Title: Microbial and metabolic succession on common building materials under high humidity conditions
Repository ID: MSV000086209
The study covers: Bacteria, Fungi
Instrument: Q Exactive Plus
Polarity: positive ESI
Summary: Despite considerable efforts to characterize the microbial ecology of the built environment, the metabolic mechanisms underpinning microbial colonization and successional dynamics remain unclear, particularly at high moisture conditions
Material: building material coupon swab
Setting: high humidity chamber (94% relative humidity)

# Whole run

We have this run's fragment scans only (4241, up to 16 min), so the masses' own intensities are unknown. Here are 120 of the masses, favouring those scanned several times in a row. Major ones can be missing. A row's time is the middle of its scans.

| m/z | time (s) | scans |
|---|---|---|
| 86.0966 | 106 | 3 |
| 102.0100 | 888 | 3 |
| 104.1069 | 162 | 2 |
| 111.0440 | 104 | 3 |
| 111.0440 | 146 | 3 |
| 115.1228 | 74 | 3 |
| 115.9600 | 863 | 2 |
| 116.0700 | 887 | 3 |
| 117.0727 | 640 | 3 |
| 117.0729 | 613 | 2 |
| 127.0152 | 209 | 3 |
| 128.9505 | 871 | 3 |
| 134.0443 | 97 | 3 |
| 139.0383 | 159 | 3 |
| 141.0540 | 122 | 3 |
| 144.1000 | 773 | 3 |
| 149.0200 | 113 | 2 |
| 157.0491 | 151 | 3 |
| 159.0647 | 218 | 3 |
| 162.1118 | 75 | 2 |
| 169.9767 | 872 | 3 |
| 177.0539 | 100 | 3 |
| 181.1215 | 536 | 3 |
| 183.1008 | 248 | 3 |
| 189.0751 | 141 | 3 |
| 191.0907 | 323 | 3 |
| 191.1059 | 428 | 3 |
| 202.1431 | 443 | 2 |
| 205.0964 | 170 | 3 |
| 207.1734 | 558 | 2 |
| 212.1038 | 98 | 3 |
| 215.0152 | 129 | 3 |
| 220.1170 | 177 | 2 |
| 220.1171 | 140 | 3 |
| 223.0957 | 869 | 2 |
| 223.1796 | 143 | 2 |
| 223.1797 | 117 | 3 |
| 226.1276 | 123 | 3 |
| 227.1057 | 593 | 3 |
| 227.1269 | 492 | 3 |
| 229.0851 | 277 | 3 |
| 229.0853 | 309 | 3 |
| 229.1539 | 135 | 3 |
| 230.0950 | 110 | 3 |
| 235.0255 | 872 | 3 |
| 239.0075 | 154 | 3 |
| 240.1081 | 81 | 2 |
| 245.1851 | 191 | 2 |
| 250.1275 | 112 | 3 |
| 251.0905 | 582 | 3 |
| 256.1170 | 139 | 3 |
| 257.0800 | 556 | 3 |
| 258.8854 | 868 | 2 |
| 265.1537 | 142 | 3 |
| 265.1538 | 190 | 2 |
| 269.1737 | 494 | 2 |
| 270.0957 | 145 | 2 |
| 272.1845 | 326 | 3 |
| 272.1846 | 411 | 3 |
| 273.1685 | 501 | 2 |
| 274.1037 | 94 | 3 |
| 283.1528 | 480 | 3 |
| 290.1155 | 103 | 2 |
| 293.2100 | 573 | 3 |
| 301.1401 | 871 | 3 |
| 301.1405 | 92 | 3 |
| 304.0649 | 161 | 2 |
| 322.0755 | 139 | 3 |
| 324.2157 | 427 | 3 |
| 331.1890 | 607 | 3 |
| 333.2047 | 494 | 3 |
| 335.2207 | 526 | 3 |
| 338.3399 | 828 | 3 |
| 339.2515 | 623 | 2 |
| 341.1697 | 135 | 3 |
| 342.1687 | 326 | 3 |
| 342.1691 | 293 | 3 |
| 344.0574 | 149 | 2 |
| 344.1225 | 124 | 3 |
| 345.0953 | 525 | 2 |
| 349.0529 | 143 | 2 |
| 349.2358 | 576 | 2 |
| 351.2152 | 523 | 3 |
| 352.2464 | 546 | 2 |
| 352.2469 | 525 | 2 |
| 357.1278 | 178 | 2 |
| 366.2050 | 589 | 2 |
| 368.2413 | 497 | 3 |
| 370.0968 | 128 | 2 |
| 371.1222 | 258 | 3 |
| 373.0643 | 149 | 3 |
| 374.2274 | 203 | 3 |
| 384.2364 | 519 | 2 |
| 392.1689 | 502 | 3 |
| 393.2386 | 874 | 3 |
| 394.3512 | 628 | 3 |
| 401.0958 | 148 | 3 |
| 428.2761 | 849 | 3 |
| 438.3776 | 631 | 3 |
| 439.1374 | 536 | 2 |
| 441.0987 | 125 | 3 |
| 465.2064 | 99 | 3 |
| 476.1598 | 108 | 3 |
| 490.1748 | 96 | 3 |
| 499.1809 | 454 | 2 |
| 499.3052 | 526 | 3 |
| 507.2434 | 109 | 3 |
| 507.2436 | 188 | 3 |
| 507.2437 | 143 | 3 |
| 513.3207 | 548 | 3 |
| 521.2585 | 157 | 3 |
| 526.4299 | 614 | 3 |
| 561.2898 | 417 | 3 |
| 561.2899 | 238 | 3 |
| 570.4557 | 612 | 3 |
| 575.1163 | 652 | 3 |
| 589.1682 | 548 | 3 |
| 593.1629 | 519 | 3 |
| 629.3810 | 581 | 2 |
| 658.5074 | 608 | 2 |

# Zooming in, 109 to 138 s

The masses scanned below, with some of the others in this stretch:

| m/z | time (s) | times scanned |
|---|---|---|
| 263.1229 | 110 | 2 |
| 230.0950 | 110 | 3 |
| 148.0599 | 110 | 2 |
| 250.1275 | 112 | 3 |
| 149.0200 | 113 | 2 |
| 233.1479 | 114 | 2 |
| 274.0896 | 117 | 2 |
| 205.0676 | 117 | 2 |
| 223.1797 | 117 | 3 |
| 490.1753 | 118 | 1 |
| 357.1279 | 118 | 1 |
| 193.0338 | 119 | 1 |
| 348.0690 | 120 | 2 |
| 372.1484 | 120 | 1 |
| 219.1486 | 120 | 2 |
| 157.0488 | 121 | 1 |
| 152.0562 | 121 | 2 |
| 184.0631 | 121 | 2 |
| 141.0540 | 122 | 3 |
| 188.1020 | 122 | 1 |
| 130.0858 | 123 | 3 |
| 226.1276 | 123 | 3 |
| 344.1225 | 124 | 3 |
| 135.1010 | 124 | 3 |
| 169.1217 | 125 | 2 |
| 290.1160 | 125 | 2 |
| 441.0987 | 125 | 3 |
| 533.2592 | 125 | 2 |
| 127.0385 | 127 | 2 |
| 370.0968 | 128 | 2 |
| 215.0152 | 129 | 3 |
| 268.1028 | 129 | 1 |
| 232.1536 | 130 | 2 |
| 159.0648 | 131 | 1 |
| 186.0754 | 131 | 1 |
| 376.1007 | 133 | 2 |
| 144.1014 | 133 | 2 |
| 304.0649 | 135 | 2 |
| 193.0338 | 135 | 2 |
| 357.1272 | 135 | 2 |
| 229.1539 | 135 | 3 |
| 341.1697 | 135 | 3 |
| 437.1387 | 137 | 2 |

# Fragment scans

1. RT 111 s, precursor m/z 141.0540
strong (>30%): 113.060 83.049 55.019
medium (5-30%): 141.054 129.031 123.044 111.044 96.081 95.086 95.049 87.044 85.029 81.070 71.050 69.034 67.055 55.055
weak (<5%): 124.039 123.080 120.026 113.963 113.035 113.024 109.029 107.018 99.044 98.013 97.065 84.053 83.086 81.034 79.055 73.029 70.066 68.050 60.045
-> Composition C7H9O3+; not identified further. Possibly formed in the source.
Fragment ions: m/z 141.054 precursor; m/z 123.044 C7H7O2+ (H2O lost); m/z 113.060 C6H9O2+ (CO lost); m/z 111.044 C6H7O2+ (CH2O lost); m/z 99.044 C5H7O2+ (C2H2O lost); m/z 95.049 C6H7O+ (CH2O2 lost); m/z 87.044 C4H7O2+ (C3H2O lost); m/z 85.029 C4H5O2+ (C3H4O lost); m/z 83.049 C5H7O+ (C2H2O2 lost); m/z 81.034 C5H5O+ (C2H4O2 lost); m/z 71.050 C4H7O+ (C3H2O2 lost); m/z 69.034 C4H5O+ (C3H4O2 lost); m/z 67.055 C5H7+ (C2H2O3 lost); m/z 55.055 C4H7+ (C3H2O3 lost); m/z 55.019 C3H3O+ (C4H6O2 lost)

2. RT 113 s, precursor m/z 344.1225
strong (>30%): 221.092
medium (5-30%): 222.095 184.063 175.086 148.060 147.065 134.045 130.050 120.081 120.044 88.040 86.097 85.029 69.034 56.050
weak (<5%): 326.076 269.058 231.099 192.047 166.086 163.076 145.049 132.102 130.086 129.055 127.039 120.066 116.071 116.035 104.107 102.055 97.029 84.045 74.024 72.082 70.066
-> Formula C17H17N3O5 ([M+H]+), rings plus double bonds: 11. No structure assigned.
Fragment ions: m/z 221.092 C11H13N2O3+ (C6H5NO2 lost); m/z 175.086 C10H11N2O+ (C7H7NO4 lost); m/z 166.086 C9H12NO2+ (C8H6N2O3 lost); m/z 148.060 C5H10NO4+ (C12H8N2O lost); m/z 147.065 C6H11O4+ (C11H7N3O lost); m/z 134.045 C4H8NO4+; m/z 130.050 C5H8NO3+; m/z 127.039 C6H7O3+; m/z 120.081 C8H10N+; m/z 120.044 C7H6NO+; m/z 88.040 C3H6NO2+; m/z 86.097 C5H12N+; m/z 85.029 C4H5O2+; m/z 70.066 C4H8N+; m/z 69.034 C4H5O+; m/z 56.050 C3H6N+

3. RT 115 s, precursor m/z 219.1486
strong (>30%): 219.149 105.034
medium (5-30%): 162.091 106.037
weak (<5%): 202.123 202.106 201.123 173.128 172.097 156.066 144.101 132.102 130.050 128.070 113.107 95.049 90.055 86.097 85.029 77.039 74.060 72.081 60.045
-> Ion C13H19N2O+, likely [M+H]+ of C13H18N2O; structure open. Class: Benzene and substituted derivatives.
Possible structures for C13H18N2O [M+H]+ (probability): (3,5-dimethylpiperazin-1-yl)-phenylmethanone, CC1CN(C(=O)c2ccccc2)CC(C)N1 (7%); (2,5-dimethylpiperazin-1-yl)-phenylmethanone, CC1CN(C(=O)c2ccccc2)C(C)CN1 (4%); not listed (89%)
Fragment ions: m/z 219.149 precursor; m/z 202.123 C13H16NO+ (NH3 lost); m/z 162.091 C10H12NO+ (C3H7N lost); m/z 105.034 C7H5O+ (C6H14N2 lost); m/z 86.097 C5H12N+ (C8H7NO lost); m/z 60.045 C2H6NO+ (C11H13N lost)

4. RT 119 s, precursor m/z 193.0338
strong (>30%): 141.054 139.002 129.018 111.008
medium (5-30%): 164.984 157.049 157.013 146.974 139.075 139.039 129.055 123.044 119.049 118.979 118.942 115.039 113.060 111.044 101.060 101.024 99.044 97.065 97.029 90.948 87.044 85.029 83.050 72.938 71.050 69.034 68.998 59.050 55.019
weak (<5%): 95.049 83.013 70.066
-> Ion C6H9O7+, likely [M+H]+ of C6H8O7; structure open.
Possible structures for C6H8O7 [M+H]+ (probability): Citric acid, O=C(O)CC(O)(CC(=O)O)C(=O)O (48%); 2-(dioxiran-3-ylmethyl)-2-hydroxybutanedioic acid, O=C(O)CC(O)(CC1OO1)C(=O)O (6%); 2-[(3R)-3,5,5-trihydroxy-2-oxooxolan-3-yl]acetic acid, O=C(O)CC1(O)CC(O)(O)OC1=O (3%); not listed (43%)
Fragment ions: m/z 157.013 C6H5O5+ (2 H2O lost); m/z 129.018 C5H5O4+ (CH2O2 + H2O lost); m/z 115.039 C5H7O3+ (CH2O4 lost); m/z 111.008 C5H3O3+; m/z 101.024 C4H5O3+ (C2H4O4 lost); m/z 97.029 C5H5O2+ (CH4O5 lost); m/z 87.044 C4H7O2+ (C2H2O5 lost); m/z 85.029 C4H5O2+ (C2H4O5 lost); m/z 83.013 C4H3O2+ (C2H6O5 lost); m/z 71.050 C4H7O+ (C2H2O6 lost); m/z 69.034 C4H5O+ (C2H4O6 lost); m/z 68.998 C3HO2+ (C3H8O5 lost); m/z 59.050 C3H7O+ (C3H2O6 lost); m/z 55.019 C3H3O+ (C3H6O6 lost)

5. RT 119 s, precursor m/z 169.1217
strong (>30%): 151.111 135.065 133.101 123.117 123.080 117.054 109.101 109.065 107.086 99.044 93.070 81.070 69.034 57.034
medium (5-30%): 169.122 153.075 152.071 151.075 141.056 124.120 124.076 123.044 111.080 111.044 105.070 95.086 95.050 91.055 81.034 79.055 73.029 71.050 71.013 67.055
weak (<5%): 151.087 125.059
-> Ion C10H17O2+, likely [M+H]+ of C10H16O2; structure open.
Fragment ions: m/z 169.122 precursor; m/z 151.111 C10H15O+ (H2O lost); m/z 133.101 C10H13+ (2 H2O lost); m/z 125.059 C7H9O2+ (C3H8 lost); m/z 123.117 C9H15+ (CH2O2 lost); m/z 123.080 C8H11O+ (C2H6O lost); m/z 111.080 C7H11O+ (C3H6O lost); m/z 111.044 C6H7O2+ (C4H10 lost); m/z 109.101 C8H13+ (C2H4O2 lost); m/z 109.065 C7H9O+ (C3H8O lost); m/z 107.086 C8H11+ (C2H6O2 lost); m/z 105.070 C8H9+; m/z 99.044 C5H7O2+ (C5H10 lost); m/z 95.086 C7H11+ (C3H6O2 lost); m/z 95.050 C6H7O+ (C4H10O lost); m/z 93.070 C7H9+ (C3H8O2 lost); m/z 91.055 C7H7+; m/z 81.070 C6H9+ (C4H8O2 lost); m/z 81.034 C5H5O+ (C5H12O lost); m/z 79.055 C6H7+ (C4H10O2 lost); m/z 73.029 C3H5O2+ (C7H12 lost); m/z 71.050 C4H7O+ (C6H10O lost); m/z 71.013 C3H3O2+ (C7H14 lost); m/z 69.034 C4H5O+ (C6H12O lost); m/z 67.055 C5H7+ (C5H10O2 lost); m/z 57.034 C3H5O+ (C7H12O lost)

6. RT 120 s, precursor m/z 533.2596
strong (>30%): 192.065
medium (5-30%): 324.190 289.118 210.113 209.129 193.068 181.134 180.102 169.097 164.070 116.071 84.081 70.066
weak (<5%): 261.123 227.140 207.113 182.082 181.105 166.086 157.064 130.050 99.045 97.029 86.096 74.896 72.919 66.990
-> Small ions: 169.097 C8H13N2O2+, 116.071 C5H10NO2+, 84.081 C5H10N+, 70.066 C4H8N+.

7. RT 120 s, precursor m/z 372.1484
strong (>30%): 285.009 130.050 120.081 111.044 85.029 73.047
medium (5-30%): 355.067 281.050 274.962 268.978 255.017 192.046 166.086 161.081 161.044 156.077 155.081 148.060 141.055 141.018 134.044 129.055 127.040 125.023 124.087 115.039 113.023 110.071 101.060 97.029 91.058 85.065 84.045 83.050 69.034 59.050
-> Best ion formula, uncertain: C13H26NO11+.
Fragment ions: m/z 166.086 C9H12NO2+; m/z 161.081 C7H13O4+; m/z 161.044 C6H9O5+; m/z 141.055 C7H9O3+; m/z 141.018 C6H5O4+; m/z 129.055 C6H9O3+; m/z 125.023 C6H5O3+; m/z 115.039 C5H7O3+; m/z 113.023 C5H5O3+; m/z 111.044 C6H7O2+; m/z 101.060 C5H9O2+; m/z 97.029 C5H5O2+; m/z 85.065 C5H9O+; m/z 85.029 C4H5O2+; m/z 83.050 C5H7O+; m/z 69.034 C4H5O+; m/z 59.050 C3H7O+

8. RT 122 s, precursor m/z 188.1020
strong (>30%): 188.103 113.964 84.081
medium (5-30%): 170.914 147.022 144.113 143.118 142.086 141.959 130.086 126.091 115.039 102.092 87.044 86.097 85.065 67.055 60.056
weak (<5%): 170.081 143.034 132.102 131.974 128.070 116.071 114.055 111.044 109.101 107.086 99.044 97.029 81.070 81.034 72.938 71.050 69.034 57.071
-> Best ion formula, uncertain: C7H14N3O3+. The call may need more than this one scan.
Possible structures for C7H13N3O3 [M+H]+ (probability): 5-guanidino-3-methyl-2-oxopentanoic acid, CC(CCNC(=N)N)C(=O)C(=O)O (12%); 6-(diaminomethylideneamino)-2-oxohexanoic acid, NC(N)=NCCCCC(=O)C(=O)O (8%); not listed (80%)
Fragment ions: m/z 188.103 precursor; m/z 144.113 C6H14N3O+ (CO2 lost); m/z 132.102 C6H14NO2+ (CN2O lost); m/z 130.086 C6H12NO2+ (CH2N2O lost); m/z 128.070 C6H10NO2+ (CH4N2O lost); m/z 115.039 C5H7O3+ (C2H7N3 lost); m/z 102.092 C5H12NO+ (C2H2N2O2 lost); m/z 97.029 C5H5O2+ (C2H9N3O lost); m/z 87.044 C4H7O2+ (C3H7N3O lost); m/z 86.097 C5H12N+ (C2H2N2O3 lost); m/z 85.065 C5H9O+ (C2H5N3O2 lost); m/z 84.081 C5H10N+ (C2H4N2O3 lost); m/z 81.070 C6H9+ (CH5N3O3 lost); m/z 69.034 C4H5O+ (C3H9N3O2 lost); m/z 67.055 C5H7+ (C2H7N3O3 lost)

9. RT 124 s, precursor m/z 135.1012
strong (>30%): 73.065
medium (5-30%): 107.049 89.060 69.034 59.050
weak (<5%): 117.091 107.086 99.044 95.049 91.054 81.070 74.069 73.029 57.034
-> Composition C6H15O3+; not identified further. Class: Organooxygen compounds.
Fragment ions: m/z 89.060 C4H9O2+ (C2H6O lost); m/z 73.065 C4H9O+ (C2H6O2 lost); m/z 69.034 C4H5O+; m/z 59.050 C3H7O+ (C3H8O2 lost)

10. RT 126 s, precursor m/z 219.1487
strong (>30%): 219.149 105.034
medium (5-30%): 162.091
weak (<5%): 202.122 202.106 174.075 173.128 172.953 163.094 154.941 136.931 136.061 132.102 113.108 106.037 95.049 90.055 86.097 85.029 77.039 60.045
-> Ion C13H19N2O+, likely [M+H]+ of C13H18N2O; structure open.
Possible structures for C13H18N2O [M+H]+ (probability): (3,5-dimethylpiperazin-1-yl)-phenylmethanone, CC1CN(C(=O)c2ccccc2)CC(C)N1 (7%); (2,5-dimethylpiperazin-1-yl)-phenylmethanone, CC1CN(C(=O)c2ccccc2)C(C)CN1 (4%); not listed (89%)
Fragment ions: m/z 219.149 precursor; m/z 202.122 C13H16NO+ (NH3 lost); m/z 162.091 C10H12NO+ (C3H7N lost); m/z 113.108 C6H13N2+ (C7H6O lost); m/z 105.034 C7H5O+ (C6H14N2 lost)

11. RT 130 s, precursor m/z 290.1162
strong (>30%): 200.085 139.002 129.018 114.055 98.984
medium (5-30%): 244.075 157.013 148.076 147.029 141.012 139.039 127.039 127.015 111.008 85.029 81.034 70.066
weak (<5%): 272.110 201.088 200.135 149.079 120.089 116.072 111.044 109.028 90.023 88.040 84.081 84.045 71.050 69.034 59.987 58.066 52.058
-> Neutral losses: C2H6O to 244.075. Small ions: 139.039 C7H7O3+, 127.039 C6H7O3+, 114.055 C5H8NO2+, 111.008 C5H3O3+, 85.029 C4H5O2+, 81.034 C5H5O+, 70.066 C4H8N+.

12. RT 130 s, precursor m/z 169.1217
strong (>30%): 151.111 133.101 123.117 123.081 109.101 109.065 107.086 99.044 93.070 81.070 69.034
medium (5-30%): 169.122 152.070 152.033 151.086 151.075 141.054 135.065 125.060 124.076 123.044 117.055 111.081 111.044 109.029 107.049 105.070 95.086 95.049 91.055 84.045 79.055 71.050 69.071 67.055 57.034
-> Composition C10H17O2+; not identified further.
Fragment ions: m/z 169.122 precursor; m/z 151.111 C10H15O+ (H2O lost); m/z 133.101 C10H13+ (2 H2O lost); m/z 125.060 C7H9O2+ (C3H8 lost); m/z 123.117 C9H15+ (CH2O2 lost); m/z 123.081 C8H11O+ (C2H6O lost); m/z 111.081 C7H11O+ (C3H6O lost); m/z 111.044 C6H7O2+ (C4H10 lost); m/z 109.101 C8H13+ (C2H4O2 lost); m/z 109.065 C7H9O+ (C3H8O lost); m/z 107.086 C8H11+ (C2H6O2 lost); m/z 107.049 C7H7O+; m/z 105.070 C8H9+; m/z 99.044 C5H7O2+ (C5H10 lost); m/z 95.086 C7H11+ (C3H6O2 lost); m/z 95.049 C6H7O+ (C4H10O lost); m/z 93.070 C7H9+ (C3H8O2 lost); m/z 91.055 C7H7+; m/z 81.070 C6H9+ (C4H8O2 lost); m/z 79.055 C6H7+ (C4H10O2 lost); m/z 71.050 C4H7O+ (C6H10O lost); m/z 69.071 C5H9+ (C5H8O2 lost); m/z 69.034 C4H5O+ (C6H12O lost); m/z 67.055 C5H7+ (C5H10O2 lost); m/z 57.034 C3H5O+ (C7H12O lost)

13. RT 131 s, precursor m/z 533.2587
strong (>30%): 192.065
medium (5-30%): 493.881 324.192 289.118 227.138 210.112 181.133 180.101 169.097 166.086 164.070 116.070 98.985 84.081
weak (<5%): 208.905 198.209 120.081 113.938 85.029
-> [2M+H]+ of C13H18N2O4; a weak lead is H-Thr-Phe-OH, CC(O)C(N)C(=O)NC(Cc1ccccc1)C(=O)O or something close to it. Another ion of the same compound would help confirm this.
Fragment ions: m/z 324.192 C16H26N3O4+; m/z 289.118 C15H17N2O4+; m/z 227.138 C11H19N2O3+; m/z 210.112 C11H16NO3+; m/z 192.065 C10H10NO3+; m/z 181.133 C10H17N2O+; m/z 180.101 C10H14NO2+; m/z 169.097 C8H13N2O2+; m/z 166.086 C9H12NO2+; m/z 164.070 C9H10NO2+; m/z 120.081 C8H10N+; m/z 116.070 C5H10NO2+; m/z 85.029 C4H5O2+; m/z 84.081 C5H10N+

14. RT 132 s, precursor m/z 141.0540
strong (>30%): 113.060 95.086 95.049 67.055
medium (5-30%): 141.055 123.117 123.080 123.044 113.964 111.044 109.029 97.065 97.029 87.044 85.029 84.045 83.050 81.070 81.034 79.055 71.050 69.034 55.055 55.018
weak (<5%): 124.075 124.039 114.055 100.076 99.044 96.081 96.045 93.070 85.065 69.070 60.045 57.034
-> Composition C7H9O3+; not identified further.
Fragment ions: m/z 141.055 precursor; m/z 123.044 C7H7O2+ (H2O lost); m/z 113.060 C6H9O2+ (CO lost); m/z 111.044 C6H7O2+ (CH2O lost); m/z 109.029 C6H5O2+ (CH4O lost); m/z 97.065 C6H9O+ (CO2 lost); m/z 97.029 C5H5O2+ (C2H4O lost); m/z 95.049 C6H7O+ (CH2O2 lost); m/z 87.044 C4H7O2+ (C3H2O lost); m/z 85.029 C4H5O2+ (C3H4O lost); m/z 83.050 C5H7O+ (C2H2O2 lost); m/z 81.034 C5H5O+ (C2H4O2 lost); m/z 79.055 C6H7+ (CH2O3 lost); m/z 71.050 C4H7O+ (C3H2O2 lost); m/z 69.034 C4H5O+ (C3H4O2 lost); m/z 67.055 C5H7+ (C2H2O3 lost); m/z 55.055 C4H7+ (C3H2O3 lost); m/z 55.018 C3H3O+ (C4H6O2 lost)

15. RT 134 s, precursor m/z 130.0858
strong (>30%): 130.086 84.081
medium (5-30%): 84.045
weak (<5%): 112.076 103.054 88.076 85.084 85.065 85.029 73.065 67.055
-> Composition C6H12NO2+; not identified further. Class: Carboxylic acids and derivatives. Possibly formed in the source.
Fragment ions: m/z 130.086 precursor; m/z 84.081 C5H10N+ (CH2O2 lost); m/z 84.045 C4H6NO+ (C2H6O lost)

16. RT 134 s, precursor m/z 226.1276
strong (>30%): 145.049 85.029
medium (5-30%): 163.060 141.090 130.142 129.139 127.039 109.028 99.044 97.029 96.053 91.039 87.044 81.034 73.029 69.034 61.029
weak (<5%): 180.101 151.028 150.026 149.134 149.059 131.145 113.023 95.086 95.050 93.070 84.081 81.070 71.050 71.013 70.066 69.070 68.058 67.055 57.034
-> [M+NH4]+ of C8H16O6; a weak lead is Eleutheroside C, CCOC1OC(CO)C(O)C(O)C1O or something close to it. Class: Organooxygen compounds.
Fragment ions: m/z 163.060 C6H11O5+; m/z 145.049 C6H9O4+; m/z 127.039 C6H7O3+; m/z 113.023 C5H5O3+; m/z 109.028 C6H5O2+; m/z 99.044 C5H7O2+; m/z 97.029 C5H5O2+; m/z 91.039 C3H7O3+ (C5H13NO3 lost); m/z 87.044 C4H7O2+; m/z 85.029 C4H5O2+; m/z 81.034 C5H5O+; m/z 73.029 C3H5O2+; m/z 69.034 C4H5O+; m/z 67.055 C5H7+; m/z 61.029 C2H5O2+ (C6H15NO4 lost)

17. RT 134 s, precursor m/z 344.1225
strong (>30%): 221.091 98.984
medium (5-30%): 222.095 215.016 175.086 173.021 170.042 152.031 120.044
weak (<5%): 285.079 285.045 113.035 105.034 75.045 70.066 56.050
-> Formula candidates: C13H24NNaO6P+, score 0.09.

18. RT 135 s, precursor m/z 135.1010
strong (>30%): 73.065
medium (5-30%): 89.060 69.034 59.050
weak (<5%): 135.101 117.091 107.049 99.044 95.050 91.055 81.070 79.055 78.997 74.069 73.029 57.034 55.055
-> [M+H]+ of C6H14O3, probably 2-(2-Ethoxyethoxy)ethanol, CCOCCOCCO. Class: Organooxygen compounds.
Possible structures for C6H14O3 [M+H]+ (probability): 2-(2-Ethoxyethoxy)ethanol, CCOCCOCCO (77%); not listed (23%)
Fragment ions: m/z 135.101 precursor; m/z 89.060 C4H9O2+ (C2H6O lost); m/z 73.065 C4H9O+ (*CCOCC); m/z 69.034 C4H5O+; m/z 59.050 C3H7O+ (C3H8O2 lost)

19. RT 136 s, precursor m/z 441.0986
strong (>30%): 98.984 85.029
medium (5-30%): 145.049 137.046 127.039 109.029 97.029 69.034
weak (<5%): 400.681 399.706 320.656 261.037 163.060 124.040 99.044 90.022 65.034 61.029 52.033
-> Ion C12H26O15P+, likely [M+H]+ of C12H25O15P; structure open.
Fragment ions: m/z 145.049 C6H9O4+; m/z 127.039 C6H7O3+; m/z 109.029 C6H5O2+; m/z 98.984 H4O4P+; m/z 97.029 C5H5O2+; m/z 85.029 C4H5O2+; m/z 69.034 C4H5O+

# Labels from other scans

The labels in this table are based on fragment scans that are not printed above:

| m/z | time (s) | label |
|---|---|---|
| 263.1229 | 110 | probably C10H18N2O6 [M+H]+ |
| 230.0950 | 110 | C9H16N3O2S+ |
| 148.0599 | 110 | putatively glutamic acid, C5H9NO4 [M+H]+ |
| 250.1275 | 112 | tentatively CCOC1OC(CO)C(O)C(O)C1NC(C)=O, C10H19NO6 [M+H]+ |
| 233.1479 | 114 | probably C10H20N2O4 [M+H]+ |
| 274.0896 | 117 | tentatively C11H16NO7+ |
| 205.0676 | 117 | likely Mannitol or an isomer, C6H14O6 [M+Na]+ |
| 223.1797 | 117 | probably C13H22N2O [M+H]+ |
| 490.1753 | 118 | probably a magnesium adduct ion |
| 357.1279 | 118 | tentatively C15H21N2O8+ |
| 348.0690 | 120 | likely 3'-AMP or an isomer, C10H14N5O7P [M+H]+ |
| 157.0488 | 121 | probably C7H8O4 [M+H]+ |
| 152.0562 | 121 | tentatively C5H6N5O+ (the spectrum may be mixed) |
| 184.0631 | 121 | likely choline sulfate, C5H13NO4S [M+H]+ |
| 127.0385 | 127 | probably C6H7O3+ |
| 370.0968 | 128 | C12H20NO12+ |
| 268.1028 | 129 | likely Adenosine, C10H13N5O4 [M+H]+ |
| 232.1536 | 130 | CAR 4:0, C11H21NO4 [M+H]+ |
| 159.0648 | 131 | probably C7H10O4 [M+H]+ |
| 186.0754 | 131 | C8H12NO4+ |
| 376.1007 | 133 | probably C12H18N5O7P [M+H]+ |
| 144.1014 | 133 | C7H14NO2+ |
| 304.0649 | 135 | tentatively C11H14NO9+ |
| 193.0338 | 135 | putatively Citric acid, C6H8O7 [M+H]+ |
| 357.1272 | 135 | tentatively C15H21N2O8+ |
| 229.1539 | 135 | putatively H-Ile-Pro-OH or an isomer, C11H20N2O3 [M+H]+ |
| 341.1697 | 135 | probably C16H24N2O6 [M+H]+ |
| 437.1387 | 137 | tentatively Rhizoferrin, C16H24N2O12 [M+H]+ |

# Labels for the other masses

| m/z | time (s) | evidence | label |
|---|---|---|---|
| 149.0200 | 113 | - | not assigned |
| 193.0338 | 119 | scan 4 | probably C6H8O7 [M+H]+ |
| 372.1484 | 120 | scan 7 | tentatively C13H26NO11+ |
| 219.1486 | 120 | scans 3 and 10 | probably C13H18N2O [M+H]+ |
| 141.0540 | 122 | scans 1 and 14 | C7H9O3+ |
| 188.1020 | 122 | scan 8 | tentatively C7H14N3O3+ |
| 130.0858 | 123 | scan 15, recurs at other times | C6H12NO2+ (perhaps background, or a peak's tail) |
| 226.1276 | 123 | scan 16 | tentatively Eleutheroside C or an isomer, C8H16O6 [M+NH4]+ |
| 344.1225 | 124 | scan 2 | probably C17H17N3O5 [M+H]+ |
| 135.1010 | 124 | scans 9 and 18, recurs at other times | likely 2-(2-Ethoxyethoxy)ethanol, C6H14O3 [M+H]+, usually a lab contaminant (perhaps background, or a peak's tail) |
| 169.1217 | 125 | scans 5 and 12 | probably C10H16O2 [M+H]+ |
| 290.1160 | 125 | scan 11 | not assigned |
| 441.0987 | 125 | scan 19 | probably C12H25O15P [M+H]+ |
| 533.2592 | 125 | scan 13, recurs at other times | tentatively H-Thr-Phe-OH or an isomer, C13H18N2O4 [2M+H]+ (perhaps background, or a peak's tail) |
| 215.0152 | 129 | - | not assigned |